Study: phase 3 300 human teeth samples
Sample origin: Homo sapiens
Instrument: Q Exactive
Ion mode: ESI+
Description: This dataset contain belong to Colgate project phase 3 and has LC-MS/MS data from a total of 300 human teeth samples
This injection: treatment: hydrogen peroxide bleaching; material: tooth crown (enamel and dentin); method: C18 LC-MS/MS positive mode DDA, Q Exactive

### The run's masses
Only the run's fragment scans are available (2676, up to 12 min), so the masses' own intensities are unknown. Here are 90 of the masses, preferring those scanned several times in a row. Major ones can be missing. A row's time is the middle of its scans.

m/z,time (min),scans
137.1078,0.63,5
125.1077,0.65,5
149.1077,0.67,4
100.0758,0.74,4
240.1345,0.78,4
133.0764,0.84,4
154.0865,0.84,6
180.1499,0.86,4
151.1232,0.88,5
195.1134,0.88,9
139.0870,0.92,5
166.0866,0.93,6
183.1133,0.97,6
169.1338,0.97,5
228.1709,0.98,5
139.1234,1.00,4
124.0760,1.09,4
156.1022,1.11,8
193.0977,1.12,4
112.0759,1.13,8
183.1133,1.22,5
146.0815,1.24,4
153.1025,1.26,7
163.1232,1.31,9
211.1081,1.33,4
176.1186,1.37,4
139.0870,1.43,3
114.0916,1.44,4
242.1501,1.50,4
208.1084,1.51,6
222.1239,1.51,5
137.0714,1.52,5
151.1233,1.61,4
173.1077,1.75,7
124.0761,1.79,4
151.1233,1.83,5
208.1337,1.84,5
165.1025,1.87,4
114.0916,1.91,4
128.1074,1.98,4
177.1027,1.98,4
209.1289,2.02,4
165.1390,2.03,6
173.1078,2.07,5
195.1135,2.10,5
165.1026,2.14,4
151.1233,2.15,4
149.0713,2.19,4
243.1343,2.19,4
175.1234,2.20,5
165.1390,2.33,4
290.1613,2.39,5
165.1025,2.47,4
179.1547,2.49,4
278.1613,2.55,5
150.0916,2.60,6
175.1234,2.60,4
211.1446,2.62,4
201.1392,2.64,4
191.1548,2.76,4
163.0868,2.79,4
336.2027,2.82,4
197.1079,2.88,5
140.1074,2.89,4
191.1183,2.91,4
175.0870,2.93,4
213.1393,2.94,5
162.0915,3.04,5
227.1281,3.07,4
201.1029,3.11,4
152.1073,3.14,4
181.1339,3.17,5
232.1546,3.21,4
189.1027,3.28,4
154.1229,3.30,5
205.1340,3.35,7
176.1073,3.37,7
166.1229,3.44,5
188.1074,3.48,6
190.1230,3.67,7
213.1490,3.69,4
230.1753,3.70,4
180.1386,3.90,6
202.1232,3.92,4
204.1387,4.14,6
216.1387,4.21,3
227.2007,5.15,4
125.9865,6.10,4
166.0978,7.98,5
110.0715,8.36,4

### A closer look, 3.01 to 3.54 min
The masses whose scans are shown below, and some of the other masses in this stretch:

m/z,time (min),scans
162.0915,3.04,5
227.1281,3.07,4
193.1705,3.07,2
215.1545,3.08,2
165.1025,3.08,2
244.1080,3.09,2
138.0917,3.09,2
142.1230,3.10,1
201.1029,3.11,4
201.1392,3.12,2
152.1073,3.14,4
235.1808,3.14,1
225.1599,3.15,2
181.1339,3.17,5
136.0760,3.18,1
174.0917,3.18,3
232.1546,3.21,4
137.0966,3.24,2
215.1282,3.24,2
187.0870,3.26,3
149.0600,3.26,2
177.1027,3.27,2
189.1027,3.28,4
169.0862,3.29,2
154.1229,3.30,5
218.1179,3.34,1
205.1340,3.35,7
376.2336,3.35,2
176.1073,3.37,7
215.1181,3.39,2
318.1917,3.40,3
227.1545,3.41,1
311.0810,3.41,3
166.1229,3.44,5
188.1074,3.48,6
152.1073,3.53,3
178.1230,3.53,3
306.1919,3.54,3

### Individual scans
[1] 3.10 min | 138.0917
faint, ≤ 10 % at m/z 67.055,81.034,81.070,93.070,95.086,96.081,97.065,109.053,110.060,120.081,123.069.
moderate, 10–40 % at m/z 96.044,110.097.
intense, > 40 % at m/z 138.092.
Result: Ion formula C8H12NO+; adduct and structure open.
Fragment ions:
67.055 C5H7+ (C3H5NO lost)
81.034 C5H5O+ (C3H7N lost)
81.070 C6H9+ (C2H3NO lost)
93.070 C7H9+ (CH3NO lost)
95.086 C7H11+ (HNCO lost)
96.044 C5H6NO+ (C3H6 lost)
96.081 C6H10N+ (C2H2O lost)
97.065 C6H9O+ (C2H3N lost)
109.053 C6H7NO+•
110.060 C6H8NO+ (C2H4 lost)
110.097 C7H12N+ (CO lost)
120.081 C8H10N+ (H2O lost)
123.069 C7H9NO+•
138.092 precursor

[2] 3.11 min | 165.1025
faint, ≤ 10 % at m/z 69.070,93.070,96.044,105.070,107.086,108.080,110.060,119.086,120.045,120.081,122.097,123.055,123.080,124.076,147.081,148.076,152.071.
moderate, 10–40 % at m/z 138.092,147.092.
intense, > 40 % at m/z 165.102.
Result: Ion formula C9H13N2O+; adduct and structure open.
Fragment ions:
69.070 C5H9+ (C4H4N2O lost)
93.070 C7H9+ (C2H4N2O lost)
96.044 C5H6NO+ (C4H7N lost)
105.070 C8H9+ (CH4N2O lost)
107.086 C8H11+ (CH2N2O lost)
110.060 C6H8NO+ (C3H5N lost)
120.045 C7H6NO+ (C2H7N lost)
120.081 C8H10N+ (CH3NO lost)
122.097 C8H12N+ (HNCO lost)
123.055 C6H7N2O+ (C3H6 lost)
123.080 C8H11O+ (CH2N2 lost)
124.076 C7H10NO+ (C2H3N lost)
138.092 C8H12NO+ (HCN lost)
147.092 C9H11N2+ (H2O lost)
148.076 C9H10NO+ (NH3 lost)
165.102 precursor

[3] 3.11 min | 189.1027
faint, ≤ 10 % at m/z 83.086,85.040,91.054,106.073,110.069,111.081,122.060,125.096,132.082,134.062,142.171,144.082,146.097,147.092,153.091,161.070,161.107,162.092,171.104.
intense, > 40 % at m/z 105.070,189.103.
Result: Ion formula C11H13N2O+; adduct and structure open.
Fragment ions:
85.040 C3H5N2O+
91.054 C7H7+ (C4H6N2O lost)
105.070 C8H9+ (C3H4N2O lost)
111.081 C7H11O+ (C4H2N2 lost)
122.060 C7H8NO+ (C4H5N lost)
132.082 C9H10N+ (C2H3NO lost)
146.097 C10H12N+ (HNCO lost)
147.092 C9H11N2+ (C2H2O lost)
161.107 C10H13N2+ (CO lost)
162.092 C10H12NO+ (HCN lost)
189.103 precursor

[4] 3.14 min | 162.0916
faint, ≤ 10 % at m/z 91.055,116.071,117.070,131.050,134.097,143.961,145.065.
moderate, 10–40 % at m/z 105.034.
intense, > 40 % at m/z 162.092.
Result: Ion formula C10H12NO+; adduct and structure open.
Fragment ions:
91.055 C7H7+ (C3H5NO lost)
105.034 C7H5O+ (C3H7N lost)
117.070 C9H9+ (CH3NO lost)
131.050 C9H7O+ (CH5N lost)
134.097 C9H12N+ (CO lost)
145.065 C10H9O+ (NH3 lost)
162.092 precursor

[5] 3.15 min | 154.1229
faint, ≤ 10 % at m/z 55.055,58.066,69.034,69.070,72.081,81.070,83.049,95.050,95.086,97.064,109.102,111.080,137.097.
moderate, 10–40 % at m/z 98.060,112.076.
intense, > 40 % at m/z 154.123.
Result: Ion formula C9H16NO+; adduct and structure open.
Fragment ions:
55.055 C4H7+ (C5H9NO lost)
58.066 C3H8N+ (C6H8O lost)
69.034 C4H5O+ (C5H11N lost)
69.070 C5H9+ (C4H7NO lost)
72.081 C4H10N+ (C5H6O lost)
81.070 C6H9+ (C3H7NO lost)
83.049 C5H7O+ (C4H9N lost)
95.050 C6H7O+ (C3H9N lost)
95.086 C7H11+ (C2H5NO lost)
97.064 C6H9O+ (C3H7N lost)
98.060 C5H8NO+ (C4H8 lost)
109.102 C8H13+ (CH3NO lost)
111.080 C7H11O+ (C2H5N lost)
112.076 C6H10NO+ (C3H6 lost)
137.097 C9H13O+ (NH3 lost)
154.123 precursor

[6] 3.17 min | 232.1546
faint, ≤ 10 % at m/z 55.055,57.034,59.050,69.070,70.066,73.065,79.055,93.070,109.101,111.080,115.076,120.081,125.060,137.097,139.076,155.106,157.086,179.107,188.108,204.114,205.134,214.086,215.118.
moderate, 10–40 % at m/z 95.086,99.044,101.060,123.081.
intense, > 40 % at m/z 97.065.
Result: Ion C11H22NO4+, likely [M+NH4]+ of C11H18O4; structure open.
Fragment ions:
55.055 C4H7+
57.034 C3H5O+
59.050 C3H7O+
69.070 C5H9+
79.055 C6H7+
95.086 C7H11+
97.065 C6H9O+
99.044 C5H7O2+
101.060 C5H9O2+
109.101 C8H13+
111.080 C7H11O+
115.076 C6H11O2+
123.081 C8H11O+
125.060 C7H9O2+
137.097 C9H13O+
157.086 C8H13O3+ (C3H9NO lost)

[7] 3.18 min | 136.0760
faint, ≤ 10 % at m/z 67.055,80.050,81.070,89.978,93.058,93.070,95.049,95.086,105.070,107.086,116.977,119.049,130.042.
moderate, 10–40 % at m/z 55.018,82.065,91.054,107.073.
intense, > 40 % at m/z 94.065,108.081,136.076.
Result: Ion formula C8H10NO+; adduct and structure open.
Fragment ions:
55.018 C3H3O+ (C5H7N lost)
67.055 C5H7+ (C3H3NO lost)
80.050 C5H6N+ (C3H4O lost)
81.070 C6H9+ (C2HNO lost)
82.065 C5H8N+ (C3H2O lost)
91.054 C7H7+ (CH3NO lost)
93.058 C6H7N+•
93.070 C7H9+ (HNCO lost)
94.065 C6H8N+ (C2H2O lost)
95.049 C6H7O+ (C2H3N lost)
107.073 C7H9N+•
108.081 C7H10N+ (CO lost)
119.049 C8H7O+ (NH3 lost)
136.076 precursor

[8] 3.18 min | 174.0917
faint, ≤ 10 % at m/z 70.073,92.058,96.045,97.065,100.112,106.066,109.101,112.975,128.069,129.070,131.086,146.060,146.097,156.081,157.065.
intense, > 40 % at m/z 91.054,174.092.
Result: Ion formula C11H12NO+; adduct and structure open.
Fragment ions:
91.054 C7H7+ (C4H5NO lost)
96.045 C5H6NO+ (C6H6 lost)
146.097 C10H12N+ (CO lost)
174.092 precursor

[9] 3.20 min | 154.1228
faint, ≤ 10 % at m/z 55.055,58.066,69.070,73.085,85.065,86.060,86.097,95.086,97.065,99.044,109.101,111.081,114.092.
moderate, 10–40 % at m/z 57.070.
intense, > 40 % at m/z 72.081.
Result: Ion formula C9H16NO+; adduct and structure open.
Fragment ions:
57.070 C4H9+ (C5H7NO lost)
72.081 C4H10N+ (C5H6O lost)

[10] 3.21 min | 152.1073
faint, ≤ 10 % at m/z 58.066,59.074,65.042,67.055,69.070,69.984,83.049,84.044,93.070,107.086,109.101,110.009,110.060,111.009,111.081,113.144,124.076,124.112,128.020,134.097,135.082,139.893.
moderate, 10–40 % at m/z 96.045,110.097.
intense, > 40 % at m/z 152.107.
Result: Ion formula C9H14NO+; adduct and structure open.
Fragment ions:
58.066 C3H8N+ (C6H6O lost)
67.055 C5H7+ (C4H7NO lost)
69.070 C5H9+ (C4H5NO lost)
83.049 C5H7O+ (C4H7N lost)
84.044 C4H6NO+ (C5H8 lost)
93.070 C7H9+ (C2H5NO lost)
96.045 C5H6NO+ (C4H8 lost)
107.086 C8H11+ (CH3NO lost)
109.101 C8H13+ (HNCO lost)
110.060 C6H8NO+ (C3H6 lost)
110.097 C7H12N+ (C2H2O lost)
111.081 C7H11O+ (C2H3N lost)
124.076 C7H10NO+ (C2H4 lost)
124.112 C8H14N+ (CO lost)
134.097 C9H12N+ (H2O lost)
135.082 C9H11O+ (NH3 lost)
152.107 precursor

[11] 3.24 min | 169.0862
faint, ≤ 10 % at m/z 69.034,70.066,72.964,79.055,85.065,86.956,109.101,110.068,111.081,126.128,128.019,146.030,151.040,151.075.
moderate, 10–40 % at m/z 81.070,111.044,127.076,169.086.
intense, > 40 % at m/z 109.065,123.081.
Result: Ion formula C9H13O3+; adduct and structure open.
Fragment ions:
79.055 C6H7+ (C3H6O3 lost)
81.070 C6H9+ (C3H4O3 lost)
85.065 C5H9O+ (C4H4O2 lost)
109.065 C7H9O+ (C2H4O2 lost)
111.044 C6H7O2+ (C3H6O lost)
111.081 C7H11O+ (C2H2O2 lost)
123.081 C8H11O+ (CH2O2 lost)
127.076 C7H11O2+ (C2H2O lost)
151.075 C9H11O2+ (H2O lost)
169.086 precursor

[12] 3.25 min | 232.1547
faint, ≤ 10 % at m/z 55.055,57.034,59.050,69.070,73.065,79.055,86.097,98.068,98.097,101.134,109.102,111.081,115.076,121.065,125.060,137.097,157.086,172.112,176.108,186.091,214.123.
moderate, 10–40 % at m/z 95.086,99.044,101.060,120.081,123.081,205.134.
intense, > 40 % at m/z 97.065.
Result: Ion C11H22NO4+, likely [M+NH4]+ of C11H18O4; structure open.
Fragment ions:
55.055 C4H7+
57.034 C3H5O+
59.050 C3H7O+
69.070 C5H9+
79.055 C6H7+
95.086 C7H11+
97.065 C6H9O+
99.044 C5H7O2+
101.060 C5H9O2+
109.102 C8H13+
111.081 C7H11O+
115.076 C6H11O2+
123.081 C8H11O+
137.097 C9H13O+
157.086 C8H13O3+ (C3H9NO lost)

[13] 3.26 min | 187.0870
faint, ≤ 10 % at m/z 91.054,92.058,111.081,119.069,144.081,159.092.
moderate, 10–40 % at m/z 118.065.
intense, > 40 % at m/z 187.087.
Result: Ion C11H11N2O+, likely [M+H]+ of C11H10N2O; structure open.
Possible structures for C11H10N2O [M+H]+ (probability):
0.28 4-benzylidene-2-methyl-1H-imidazol-5-one, CC1=NC(=Cc2ccccc2)C(=O)N1
0.72 none of these
Fragment ions:
91.054 C7H7+ (C4H4N2O lost)
118.065 C8H8N+ (C3H3NO lost)
144.081 C10H10N+ (HNCO lost)
159.092 C10H11N2+ (CO lost)
187.087 precursor

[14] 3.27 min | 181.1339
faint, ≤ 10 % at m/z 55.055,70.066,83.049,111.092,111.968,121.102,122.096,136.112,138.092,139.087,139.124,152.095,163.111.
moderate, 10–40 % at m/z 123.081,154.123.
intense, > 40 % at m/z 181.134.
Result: Ion formula C10H17N2O+; adduct and structure open.
Fragment ions:
55.055 C4H7+
70.066 C4H8N+
83.049 C5H7O+ (C5H10N2 lost)
111.092 C6H11N2+ (C4H6O lost)
121.102 C9H13+ (CH4N2O lost)
122.096 C8H12N+ (C2H5NO lost)
123.081 C8H11O+ (C2H6N2 lost)
136.112 C9H14N+ (CH3NO lost)
138.092 C8H12NO+ (C2H5N lost)
139.087 C7H11N2O+ (C3H6 lost)
139.124 C8H15N2+ (C2H2O lost)
154.123 C9H16NO+ (HCN lost)
181.134 precursor

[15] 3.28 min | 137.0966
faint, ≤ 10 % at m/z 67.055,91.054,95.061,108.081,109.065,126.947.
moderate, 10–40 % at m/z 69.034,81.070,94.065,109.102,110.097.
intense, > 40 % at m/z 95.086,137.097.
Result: Ion formula C9H13O+; adduct and structure open.
Possible structures for C9H12O [M+H]+ (probability):
0.05 4-Ethyl-2-methylphenol, CCc1ccc(O)c(C)c1
0.04 2-Ethyl-6-methylphenol, CCc1cccc(C)c1O
0.04 Cc1ccc(C(C)O)cc1
0.03 2-Ethyl-4-methylphenol, CCc1cc(C)ccc1O
0.84 none of these
Fragment ions:
67.055 C5H7+ (C4H6O lost)
69.034 C4H5O+ (C5H8 lost)
81.070 C6H9+ (C3H4O lost)
91.054 C7H7+ (C2H6O lost)
95.086 C7H11+ (C2H2O lost)
109.065 C7H9O+ (C2H4 lost)
109.102 C8H13+ (CO lost)
137.097 precursor

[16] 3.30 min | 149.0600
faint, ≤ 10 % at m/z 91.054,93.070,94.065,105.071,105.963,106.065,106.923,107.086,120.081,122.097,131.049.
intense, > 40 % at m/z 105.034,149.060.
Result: Ion C9H9O2+, likely [M+H]+ of C9H8O2; structure open.
Possible structures for C9H8O2 [M+H]+ (probability):
0.44 Cinnamic acid, O=C(O)C=Cc1ccccc1
0.11 Vinyl benzoate, C=COC(=O)c1ccccc1
0.45 none of these
Fragment ions:
93.070 C7H9+ (C2O2 lost)
105.034 C7H5O+ (C2H4O lost)
105.071 C8H9+ (CO2 lost)
149.060 precursor

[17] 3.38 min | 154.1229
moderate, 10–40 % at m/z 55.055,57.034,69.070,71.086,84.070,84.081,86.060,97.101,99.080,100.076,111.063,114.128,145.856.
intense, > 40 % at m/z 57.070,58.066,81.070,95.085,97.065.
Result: Ion formula C9H16NO+; adduct and structure open.
Fragment ions:
55.055 C4H7+ (C5H9NO lost)
57.034 C3H5O+ (C6H11N lost)
57.070 C4H9+ (C5H7NO lost)
58.066 C3H8N+ (C6H8O lost)
69.070 C5H9+ (C4H7NO lost)
71.086 C5H11+ (C4H5NO lost)
81.070 C6H9+ (C3H7NO lost)
84.081 C5H10N+ (C4H6O lost)
86.060 C4H8NO+ (C5H8 lost)
95.085 C7H11+ (C2H5NO lost)
97.065 C6H9O+ (C3H7N lost)
97.101 C7H13+ (C2H3NO lost)
99.080 C6H11O+ (C3H5N lost)
100.076 C5H10NO+ (C4H6 lost)

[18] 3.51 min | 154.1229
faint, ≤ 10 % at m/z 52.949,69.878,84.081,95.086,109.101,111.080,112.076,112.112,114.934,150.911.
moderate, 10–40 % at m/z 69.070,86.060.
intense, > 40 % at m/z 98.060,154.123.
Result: Ion C9H16NO+, likely [M+H]+ of C9H15NO; structure open.
Fragment ions:
69.070 C5H9+ (C4H7NO lost)
84.081 C5H10N+ (C4H6O lost)
86.060 C4H8NO+ (C5H8 lost)
95.086 C7H11+ (C2H5NO lost)
98.060 C5H8NO+ (C4H8 lost)
109.101 C8H13+ (CH3NO lost)
111.080 C7H11O+ (C2H5N lost)
112.076 C6H10NO+ (C3H6 lost)
112.112 C7H14N+ (C2H2O lost)
154.123 precursor

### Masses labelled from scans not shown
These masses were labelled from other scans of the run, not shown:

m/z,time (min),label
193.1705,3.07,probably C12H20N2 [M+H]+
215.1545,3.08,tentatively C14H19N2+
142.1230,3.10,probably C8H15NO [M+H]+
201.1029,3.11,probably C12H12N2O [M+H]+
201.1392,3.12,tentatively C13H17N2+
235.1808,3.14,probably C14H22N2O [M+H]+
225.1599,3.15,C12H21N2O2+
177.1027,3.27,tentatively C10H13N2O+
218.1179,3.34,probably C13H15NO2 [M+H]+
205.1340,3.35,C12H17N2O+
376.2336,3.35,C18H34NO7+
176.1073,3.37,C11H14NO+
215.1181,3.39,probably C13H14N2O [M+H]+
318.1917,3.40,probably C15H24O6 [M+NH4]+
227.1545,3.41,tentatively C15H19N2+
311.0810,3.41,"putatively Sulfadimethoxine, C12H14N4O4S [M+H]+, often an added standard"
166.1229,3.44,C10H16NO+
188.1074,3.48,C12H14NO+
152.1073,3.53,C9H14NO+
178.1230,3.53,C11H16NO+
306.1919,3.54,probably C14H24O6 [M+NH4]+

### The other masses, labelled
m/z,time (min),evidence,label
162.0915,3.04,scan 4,C10H12NO+
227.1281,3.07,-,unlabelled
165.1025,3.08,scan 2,C9H13N2O+
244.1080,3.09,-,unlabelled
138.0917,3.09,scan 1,C8H12NO+
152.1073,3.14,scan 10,C9H14NO+
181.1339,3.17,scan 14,C10H17N2O+
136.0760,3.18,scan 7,C8H10NO+
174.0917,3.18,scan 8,C11H12NO+
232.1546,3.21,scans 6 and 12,probably C11H18O4 [M+NH4]+
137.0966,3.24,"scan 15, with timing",probably [M+H-NH3]+ of the molecule that gives 154.1229 (C9H15NO)
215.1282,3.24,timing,probably [M+H]+ of the molecule that gives 232.1546 (C11H18O4)
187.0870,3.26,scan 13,probably C11H10N2O [M+H]+
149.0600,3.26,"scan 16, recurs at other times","probably C9H8O2 [M+H]+ (perhaps background, or a peak's tail)"
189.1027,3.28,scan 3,C11H13N2O+
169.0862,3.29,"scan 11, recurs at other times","C9H13O3+ (perhaps background, or a peak's tail)"
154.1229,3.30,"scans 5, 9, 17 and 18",probably C9H15NO [M+H]+

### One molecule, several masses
- At 3.21 min, 2 masses probably come from one molecule, C11H18O4: 232.1546 [M+NH4]+ and 215.1282 [M+H]+.
- At 3.30 min, 2 masses probably come from one molecule, C9H15NO: 154.1229 [M+H]+ and 137.0966 [M+H-NH3]+.